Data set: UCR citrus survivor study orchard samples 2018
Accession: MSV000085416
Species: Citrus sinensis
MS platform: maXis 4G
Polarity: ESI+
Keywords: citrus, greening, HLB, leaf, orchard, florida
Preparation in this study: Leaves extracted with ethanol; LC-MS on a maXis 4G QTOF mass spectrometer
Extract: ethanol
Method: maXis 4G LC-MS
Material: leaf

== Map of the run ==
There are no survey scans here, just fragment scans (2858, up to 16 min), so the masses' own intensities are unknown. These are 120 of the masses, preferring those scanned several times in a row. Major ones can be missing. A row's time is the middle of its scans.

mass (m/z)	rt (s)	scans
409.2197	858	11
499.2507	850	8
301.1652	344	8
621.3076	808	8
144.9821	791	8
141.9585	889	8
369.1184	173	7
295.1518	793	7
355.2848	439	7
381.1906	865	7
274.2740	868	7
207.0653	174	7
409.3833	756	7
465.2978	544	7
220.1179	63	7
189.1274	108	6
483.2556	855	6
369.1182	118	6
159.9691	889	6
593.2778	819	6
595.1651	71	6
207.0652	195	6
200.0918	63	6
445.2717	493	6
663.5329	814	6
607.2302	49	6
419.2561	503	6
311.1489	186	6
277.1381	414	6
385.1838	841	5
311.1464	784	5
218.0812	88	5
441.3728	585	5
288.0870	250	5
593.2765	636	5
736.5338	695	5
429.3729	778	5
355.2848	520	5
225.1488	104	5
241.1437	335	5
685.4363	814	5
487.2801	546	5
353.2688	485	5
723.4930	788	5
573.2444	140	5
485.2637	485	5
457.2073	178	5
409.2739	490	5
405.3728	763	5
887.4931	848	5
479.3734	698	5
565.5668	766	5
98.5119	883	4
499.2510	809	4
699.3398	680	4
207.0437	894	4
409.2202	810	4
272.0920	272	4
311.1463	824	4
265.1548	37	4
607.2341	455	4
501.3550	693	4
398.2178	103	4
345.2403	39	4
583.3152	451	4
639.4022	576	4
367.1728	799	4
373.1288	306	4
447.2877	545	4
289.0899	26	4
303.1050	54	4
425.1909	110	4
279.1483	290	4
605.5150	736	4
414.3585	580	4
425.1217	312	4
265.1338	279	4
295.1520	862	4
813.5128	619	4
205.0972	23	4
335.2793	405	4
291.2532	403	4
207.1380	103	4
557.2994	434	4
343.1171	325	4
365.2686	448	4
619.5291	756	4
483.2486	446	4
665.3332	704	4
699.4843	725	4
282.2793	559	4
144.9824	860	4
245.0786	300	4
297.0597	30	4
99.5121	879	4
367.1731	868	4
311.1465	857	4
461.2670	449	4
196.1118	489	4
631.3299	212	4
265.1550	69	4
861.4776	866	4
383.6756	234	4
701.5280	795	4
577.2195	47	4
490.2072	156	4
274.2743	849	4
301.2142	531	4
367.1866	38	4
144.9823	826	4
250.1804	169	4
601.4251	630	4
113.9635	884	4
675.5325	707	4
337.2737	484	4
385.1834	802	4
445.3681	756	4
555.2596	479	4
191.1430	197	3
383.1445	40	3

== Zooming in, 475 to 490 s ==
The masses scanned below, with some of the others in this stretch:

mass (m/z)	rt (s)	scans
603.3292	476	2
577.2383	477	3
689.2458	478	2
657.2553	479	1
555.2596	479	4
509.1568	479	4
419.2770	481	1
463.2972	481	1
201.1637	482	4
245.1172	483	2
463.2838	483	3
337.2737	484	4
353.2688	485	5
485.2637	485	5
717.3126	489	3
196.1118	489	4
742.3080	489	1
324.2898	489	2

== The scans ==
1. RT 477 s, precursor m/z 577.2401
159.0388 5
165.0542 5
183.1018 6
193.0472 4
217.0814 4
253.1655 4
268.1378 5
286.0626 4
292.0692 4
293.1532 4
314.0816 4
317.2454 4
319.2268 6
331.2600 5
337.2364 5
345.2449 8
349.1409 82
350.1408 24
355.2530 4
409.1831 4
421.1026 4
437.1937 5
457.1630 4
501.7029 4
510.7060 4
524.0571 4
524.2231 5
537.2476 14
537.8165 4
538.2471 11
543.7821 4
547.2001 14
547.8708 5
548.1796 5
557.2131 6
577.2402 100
Best ion formula, uncertain: C31H38NaO9+. Confidence 0.59.
Candidates for C31H38O9 [M+Na]+, with the chance of each:
7-Isovaleroylcycloseverinolide, CC(C)CC(=O)OC1C(O)C23C(=O)C=CC2(COC3(C)C)C2CCC3(C)C(c4ccoc4)OC(=O)C4OC43C12C, p=0.19
not listed, p=0.81
Fragment ions:
577.2402 C31H38NaO9+ (precursor)
437.1937 C24H30NaO6+
409.1831 C19H30NaO8+
349.1409 C20H22NaO4+
337.2364 C20H33O4+
319.2268 C20H31O3+
293.1532 C20H21O2+
193.0472 C8H10NaO4+
183.1018 C10H15O3+
165.0542 C9H9O3+

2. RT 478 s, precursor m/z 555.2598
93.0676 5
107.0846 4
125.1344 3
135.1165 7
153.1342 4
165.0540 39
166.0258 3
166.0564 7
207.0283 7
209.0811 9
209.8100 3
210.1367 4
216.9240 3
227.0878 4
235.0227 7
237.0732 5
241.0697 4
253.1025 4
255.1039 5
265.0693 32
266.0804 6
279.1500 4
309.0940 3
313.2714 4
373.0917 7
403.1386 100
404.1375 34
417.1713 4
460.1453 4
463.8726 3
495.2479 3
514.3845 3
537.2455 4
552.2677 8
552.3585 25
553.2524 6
By mass alone: 135.1165 C10H15+. Tentative formulas, best first: C32H35N4O5+, score 0.16.

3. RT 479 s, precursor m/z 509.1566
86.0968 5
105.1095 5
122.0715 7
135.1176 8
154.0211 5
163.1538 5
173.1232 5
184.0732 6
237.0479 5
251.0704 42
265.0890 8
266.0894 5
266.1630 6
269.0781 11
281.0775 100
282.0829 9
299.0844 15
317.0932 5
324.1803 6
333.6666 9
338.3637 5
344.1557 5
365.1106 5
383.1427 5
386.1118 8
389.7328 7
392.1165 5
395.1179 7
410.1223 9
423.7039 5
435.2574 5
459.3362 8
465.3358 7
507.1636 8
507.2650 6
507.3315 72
By mass alone: 122.0715 C6H8N3+, 86.0968 C5H12N+.

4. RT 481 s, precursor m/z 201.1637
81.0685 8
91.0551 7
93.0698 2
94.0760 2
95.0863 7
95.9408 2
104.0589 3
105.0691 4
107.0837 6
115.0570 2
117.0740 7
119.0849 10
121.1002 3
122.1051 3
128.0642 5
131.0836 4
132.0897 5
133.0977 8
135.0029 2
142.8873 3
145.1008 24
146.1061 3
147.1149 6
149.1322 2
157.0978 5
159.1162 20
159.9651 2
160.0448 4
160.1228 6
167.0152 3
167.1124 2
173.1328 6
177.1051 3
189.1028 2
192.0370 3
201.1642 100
Ion formula C15H21+; adduct and structure open.

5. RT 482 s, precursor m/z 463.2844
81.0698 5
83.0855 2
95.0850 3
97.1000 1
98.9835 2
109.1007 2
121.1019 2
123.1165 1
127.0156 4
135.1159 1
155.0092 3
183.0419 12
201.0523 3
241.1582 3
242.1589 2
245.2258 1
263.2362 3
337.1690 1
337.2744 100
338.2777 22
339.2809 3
[M+H]+ of C23H43O7P; a weak lead is CCCCCC=CCC=CCCCCCCCC(=O)OCC(O)COP(=O)(O)OCC or something close to it. Confidence 0.52. Class: Glycerophospholipids.
Candidates for C23H43O7P [M+H]+, with the chance of each:
CCCCCC=CCC=CCCCCCCCC(=O)OCC(O)COP(=O)(O)OCC, p=0.41
CCCCCC=CCC=CCCCCCCCC(=O)OC(CO)COP(=O)(O)OCC (in silico), p=0.05
not listed, p=0.54
Fragment ions:
337.2744 C21H37O3+
183.0419 C5H12O5P+
81.0698 C6H9+

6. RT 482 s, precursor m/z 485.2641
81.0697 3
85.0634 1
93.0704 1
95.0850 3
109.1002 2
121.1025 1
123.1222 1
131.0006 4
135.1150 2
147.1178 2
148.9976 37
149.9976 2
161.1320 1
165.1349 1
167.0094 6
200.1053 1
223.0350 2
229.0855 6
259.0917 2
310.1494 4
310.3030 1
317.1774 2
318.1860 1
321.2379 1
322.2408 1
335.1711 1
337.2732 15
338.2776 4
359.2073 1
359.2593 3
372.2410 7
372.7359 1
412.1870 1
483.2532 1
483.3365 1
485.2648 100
[M+Na]+ of C23H43O7P; a weak lead is CCCCCC=CCC=CCCCCCCCC(=O)OCC(O)COP(=O)(O)OCC or something close to it. Confidence 0.50. Class: Glycerophospholipids.
Candidates for C23H43O7P [M+Na]+, with the chance of each:
CCCCCC=CCC=CCCCCCCCC(=O)OCC(O)COP(=O)(O)OCC, p=0.23
CCCCCC=CCC=CCCCCCCCC(=O)OCC(O)COP(=O)(OC)OC (in silico), p=0.09
not listed, p=0.68
Fragment ions:
485.2648 C23H43NaO7P+ (precursor)
337.2732 C21H37O3+
229.0855 C14H13O3+
223.0350 C5H13NaO6P+
148.9976 C2H7NaO4P+
109.1002 C8H13+
95.0850 C7H11+
81.0697 C6H9+

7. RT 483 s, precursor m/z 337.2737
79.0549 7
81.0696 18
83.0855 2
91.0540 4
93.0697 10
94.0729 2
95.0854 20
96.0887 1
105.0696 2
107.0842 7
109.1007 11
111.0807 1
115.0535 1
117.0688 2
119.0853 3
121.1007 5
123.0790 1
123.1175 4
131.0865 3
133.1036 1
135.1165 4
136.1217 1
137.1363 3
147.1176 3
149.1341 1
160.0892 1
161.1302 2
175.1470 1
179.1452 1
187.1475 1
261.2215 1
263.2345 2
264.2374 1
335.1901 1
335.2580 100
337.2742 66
Ion formula C21H37O3+; adduct and structure open. Possibly formed in the source.

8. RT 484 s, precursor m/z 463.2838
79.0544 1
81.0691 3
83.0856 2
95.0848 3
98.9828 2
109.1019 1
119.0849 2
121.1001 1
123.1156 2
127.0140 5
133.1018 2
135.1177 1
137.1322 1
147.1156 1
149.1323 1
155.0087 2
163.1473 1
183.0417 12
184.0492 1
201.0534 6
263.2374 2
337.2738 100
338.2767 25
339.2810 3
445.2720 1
[M+H]+ of C23H43O7P; a weak lead is CCCCCC=CCC=CCCCCCCCC(=O)OCC(O)COP(=O)(O)OCC or something close to it. Confidence 0.52. Class: Glycerophospholipids.
Candidates for C23H43O7P [M+H]+, with the chance of each:
CCCCCC=CCC=CCCCCCCCC(=O)OCC(O)COP(=O)(O)OCC, p=0.41
CCCCCC=CCC=CCCCCCCCC(=O)OC(CO)COP(=O)(O)OCC (in silico), p=0.05
not listed, p=0.54
Fragment ions:
337.2738 C21H37O3+
183.0417 C5H12O5P+

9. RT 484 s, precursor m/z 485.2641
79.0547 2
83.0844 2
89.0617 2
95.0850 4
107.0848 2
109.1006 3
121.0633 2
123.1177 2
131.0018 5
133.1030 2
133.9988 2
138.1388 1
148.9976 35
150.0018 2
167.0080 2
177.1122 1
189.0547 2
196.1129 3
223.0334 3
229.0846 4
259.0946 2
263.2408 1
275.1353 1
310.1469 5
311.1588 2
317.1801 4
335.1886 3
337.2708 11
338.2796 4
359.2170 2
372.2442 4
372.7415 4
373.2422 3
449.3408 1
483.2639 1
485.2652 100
[M+Na]+ of C23H43O7P; probably CCCCCC=CCC=CCCCCCCCC(=O)OCC(O)COP(=O)(O)OCC or a near isomer. Confidence 0.71. Class: Glycerophospholipids.
Fragment ions:
485.2652 C23H43NaO7P+ (precursor)
337.2708 C19H38NaO3+
223.0334 C5H13NaO6P+
189.0547 C11H9O3+
167.0080 C2H9NaO5P+
148.9976 C2H7NaO4P+
109.1006 C8H13+
107.0848 C8H11+
95.0850 C7H11+
79.0547 C6H7+

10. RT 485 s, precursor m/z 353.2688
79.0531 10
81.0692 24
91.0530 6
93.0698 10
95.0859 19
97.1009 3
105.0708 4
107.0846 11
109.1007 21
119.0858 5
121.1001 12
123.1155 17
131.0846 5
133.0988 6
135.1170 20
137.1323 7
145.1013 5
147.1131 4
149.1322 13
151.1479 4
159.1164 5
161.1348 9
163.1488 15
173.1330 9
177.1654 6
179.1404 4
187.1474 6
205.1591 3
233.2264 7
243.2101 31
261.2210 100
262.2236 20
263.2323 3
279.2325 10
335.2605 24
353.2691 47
A weak lead: MG 18:3, C21H36O4, [M+H]+. Confidence 0.55.
Fragment ions:
353.2691 C21H37O4+ (precursor)
279.2325 C18H31O2+ (loss of C3H6O2)
261.2210 C18H29O+ (loss of C3H8O3)
243.2101 C18H27+
233.2264 C17H29+
187.1474 C14H19+
173.1330 C13H17+
163.1488 C12H19+
159.1164 C12H15+
151.1479 C11H19+
149.1322 C11H17+
145.1013 C11H13+
137.1323 C10H17+
135.1170 C10H15+
131.0846 C10H11+
121.1001 C9H13+
119.0858 C9H11+
109.1007 C8H13+
107.0846 C8H11+
95.0859 C7H11+
93.0698 C7H9+
81.0692 C6H9+

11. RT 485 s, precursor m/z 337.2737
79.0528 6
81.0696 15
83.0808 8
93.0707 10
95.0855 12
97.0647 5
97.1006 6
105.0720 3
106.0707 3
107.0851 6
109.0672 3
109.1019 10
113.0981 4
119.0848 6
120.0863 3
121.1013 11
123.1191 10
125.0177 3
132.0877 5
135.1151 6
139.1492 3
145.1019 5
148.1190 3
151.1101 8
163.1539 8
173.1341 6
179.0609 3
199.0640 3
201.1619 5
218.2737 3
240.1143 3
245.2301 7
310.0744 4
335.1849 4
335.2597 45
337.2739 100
Ion formula C21H37O3+; adduct and structure open. Possibly formed in the source.

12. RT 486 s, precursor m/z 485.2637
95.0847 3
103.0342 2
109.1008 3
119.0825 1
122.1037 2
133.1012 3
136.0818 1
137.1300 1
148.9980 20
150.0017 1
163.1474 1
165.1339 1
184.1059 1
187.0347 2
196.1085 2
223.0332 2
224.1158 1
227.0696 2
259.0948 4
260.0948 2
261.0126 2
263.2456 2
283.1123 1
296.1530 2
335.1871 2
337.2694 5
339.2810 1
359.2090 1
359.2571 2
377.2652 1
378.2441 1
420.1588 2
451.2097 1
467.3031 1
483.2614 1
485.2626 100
[M+Na]+ of C23H43O7P; probably CCCCCC=CCC=CCCCCCCCC(=O)OCC(O)COP(=O)(O)OCC or a near isomer. Confidence 0.72. Class: Glycerophospholipids.
Fragment ions:
485.2626 C23H43NaO7P+ (precursor)
377.2652 C21H38NaO4+
261.0126 C7H11NaO7P+
223.0332 C5H13NaO6P+
163.1474 C12H19+
148.9980 C2H7NaO4P+
133.1012 C10H13+
109.1008 C8H13+
95.0847 C7H11+

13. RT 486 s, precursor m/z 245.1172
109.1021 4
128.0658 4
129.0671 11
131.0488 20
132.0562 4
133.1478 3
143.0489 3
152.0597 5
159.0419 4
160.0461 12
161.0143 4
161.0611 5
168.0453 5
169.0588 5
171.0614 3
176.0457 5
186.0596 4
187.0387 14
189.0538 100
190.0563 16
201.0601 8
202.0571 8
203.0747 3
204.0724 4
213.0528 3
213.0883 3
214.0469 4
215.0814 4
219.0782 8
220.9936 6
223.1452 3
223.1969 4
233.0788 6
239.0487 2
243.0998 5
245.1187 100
Losses from the precursor: C4H8 to 189.0538. Tentative formulas, best first: C15H17O3+, score 0.40. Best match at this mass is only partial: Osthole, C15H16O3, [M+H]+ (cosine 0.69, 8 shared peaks).

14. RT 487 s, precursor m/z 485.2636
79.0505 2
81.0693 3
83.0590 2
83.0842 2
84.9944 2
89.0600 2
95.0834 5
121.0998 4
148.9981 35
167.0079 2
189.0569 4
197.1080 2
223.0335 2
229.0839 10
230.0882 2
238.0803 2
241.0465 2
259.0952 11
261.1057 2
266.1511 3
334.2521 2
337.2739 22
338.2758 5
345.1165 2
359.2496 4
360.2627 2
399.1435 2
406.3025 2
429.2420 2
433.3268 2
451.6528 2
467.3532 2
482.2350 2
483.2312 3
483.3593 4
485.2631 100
[M+Na]+ of C23H43O7P; a weak lead is CCCCCC=CCC=CCCCCCCCC(=O)OCC(O)COP(=O)(O)OCC or something close to it. Confidence 0.68. Class: Glycerophospholipids.
Fragment ions:
485.2631 C23H43NaO7P+ (precursor)
337.2739 C21H37O3+
223.0335 C5H13NaO6P+
167.0079 C2H9NaO5P+
148.9981 C2H7NaO4P+
89.0600 C4H9O2+
81.0693 C6H9+

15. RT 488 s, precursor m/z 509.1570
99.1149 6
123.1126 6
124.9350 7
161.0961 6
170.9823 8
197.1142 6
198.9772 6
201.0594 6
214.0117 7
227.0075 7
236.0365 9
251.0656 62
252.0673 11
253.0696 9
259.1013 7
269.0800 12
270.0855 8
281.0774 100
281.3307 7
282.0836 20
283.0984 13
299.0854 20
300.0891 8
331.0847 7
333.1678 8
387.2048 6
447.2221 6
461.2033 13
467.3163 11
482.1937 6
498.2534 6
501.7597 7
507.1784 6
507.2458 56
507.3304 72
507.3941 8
Ion formula C29H26NaO7+; adduct and structure open. This scan alone may not settle the call.

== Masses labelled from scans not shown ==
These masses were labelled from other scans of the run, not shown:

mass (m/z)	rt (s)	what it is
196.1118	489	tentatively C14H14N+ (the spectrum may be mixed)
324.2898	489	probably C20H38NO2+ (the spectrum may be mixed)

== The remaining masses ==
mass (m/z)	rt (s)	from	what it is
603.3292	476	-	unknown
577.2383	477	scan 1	tentatively C31H38NaO9+
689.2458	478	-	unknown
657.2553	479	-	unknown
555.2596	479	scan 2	unknown
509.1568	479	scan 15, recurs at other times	probably C29H26NaO7+ (perhaps background, or a peak's tail)
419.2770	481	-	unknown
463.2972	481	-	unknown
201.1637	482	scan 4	probably C15H21+
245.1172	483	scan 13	unknown
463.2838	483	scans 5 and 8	tentatively CCCCCC=CCC=CCCCCCCCC(=O)OCC(O)COP(=O)(O)OCC or an isomer, C23H43O7P [M+H]+
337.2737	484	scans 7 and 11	probably C21H37O3+
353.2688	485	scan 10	tentatively MG 18:3, C21H36O4 [M+H]+
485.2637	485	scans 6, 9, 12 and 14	likely CCCCCC=CCC=CCCCCCCCC(=O)OCC(O)COP(=O)(O)OCC or an isomer, C23H43O7P [M+Na]+
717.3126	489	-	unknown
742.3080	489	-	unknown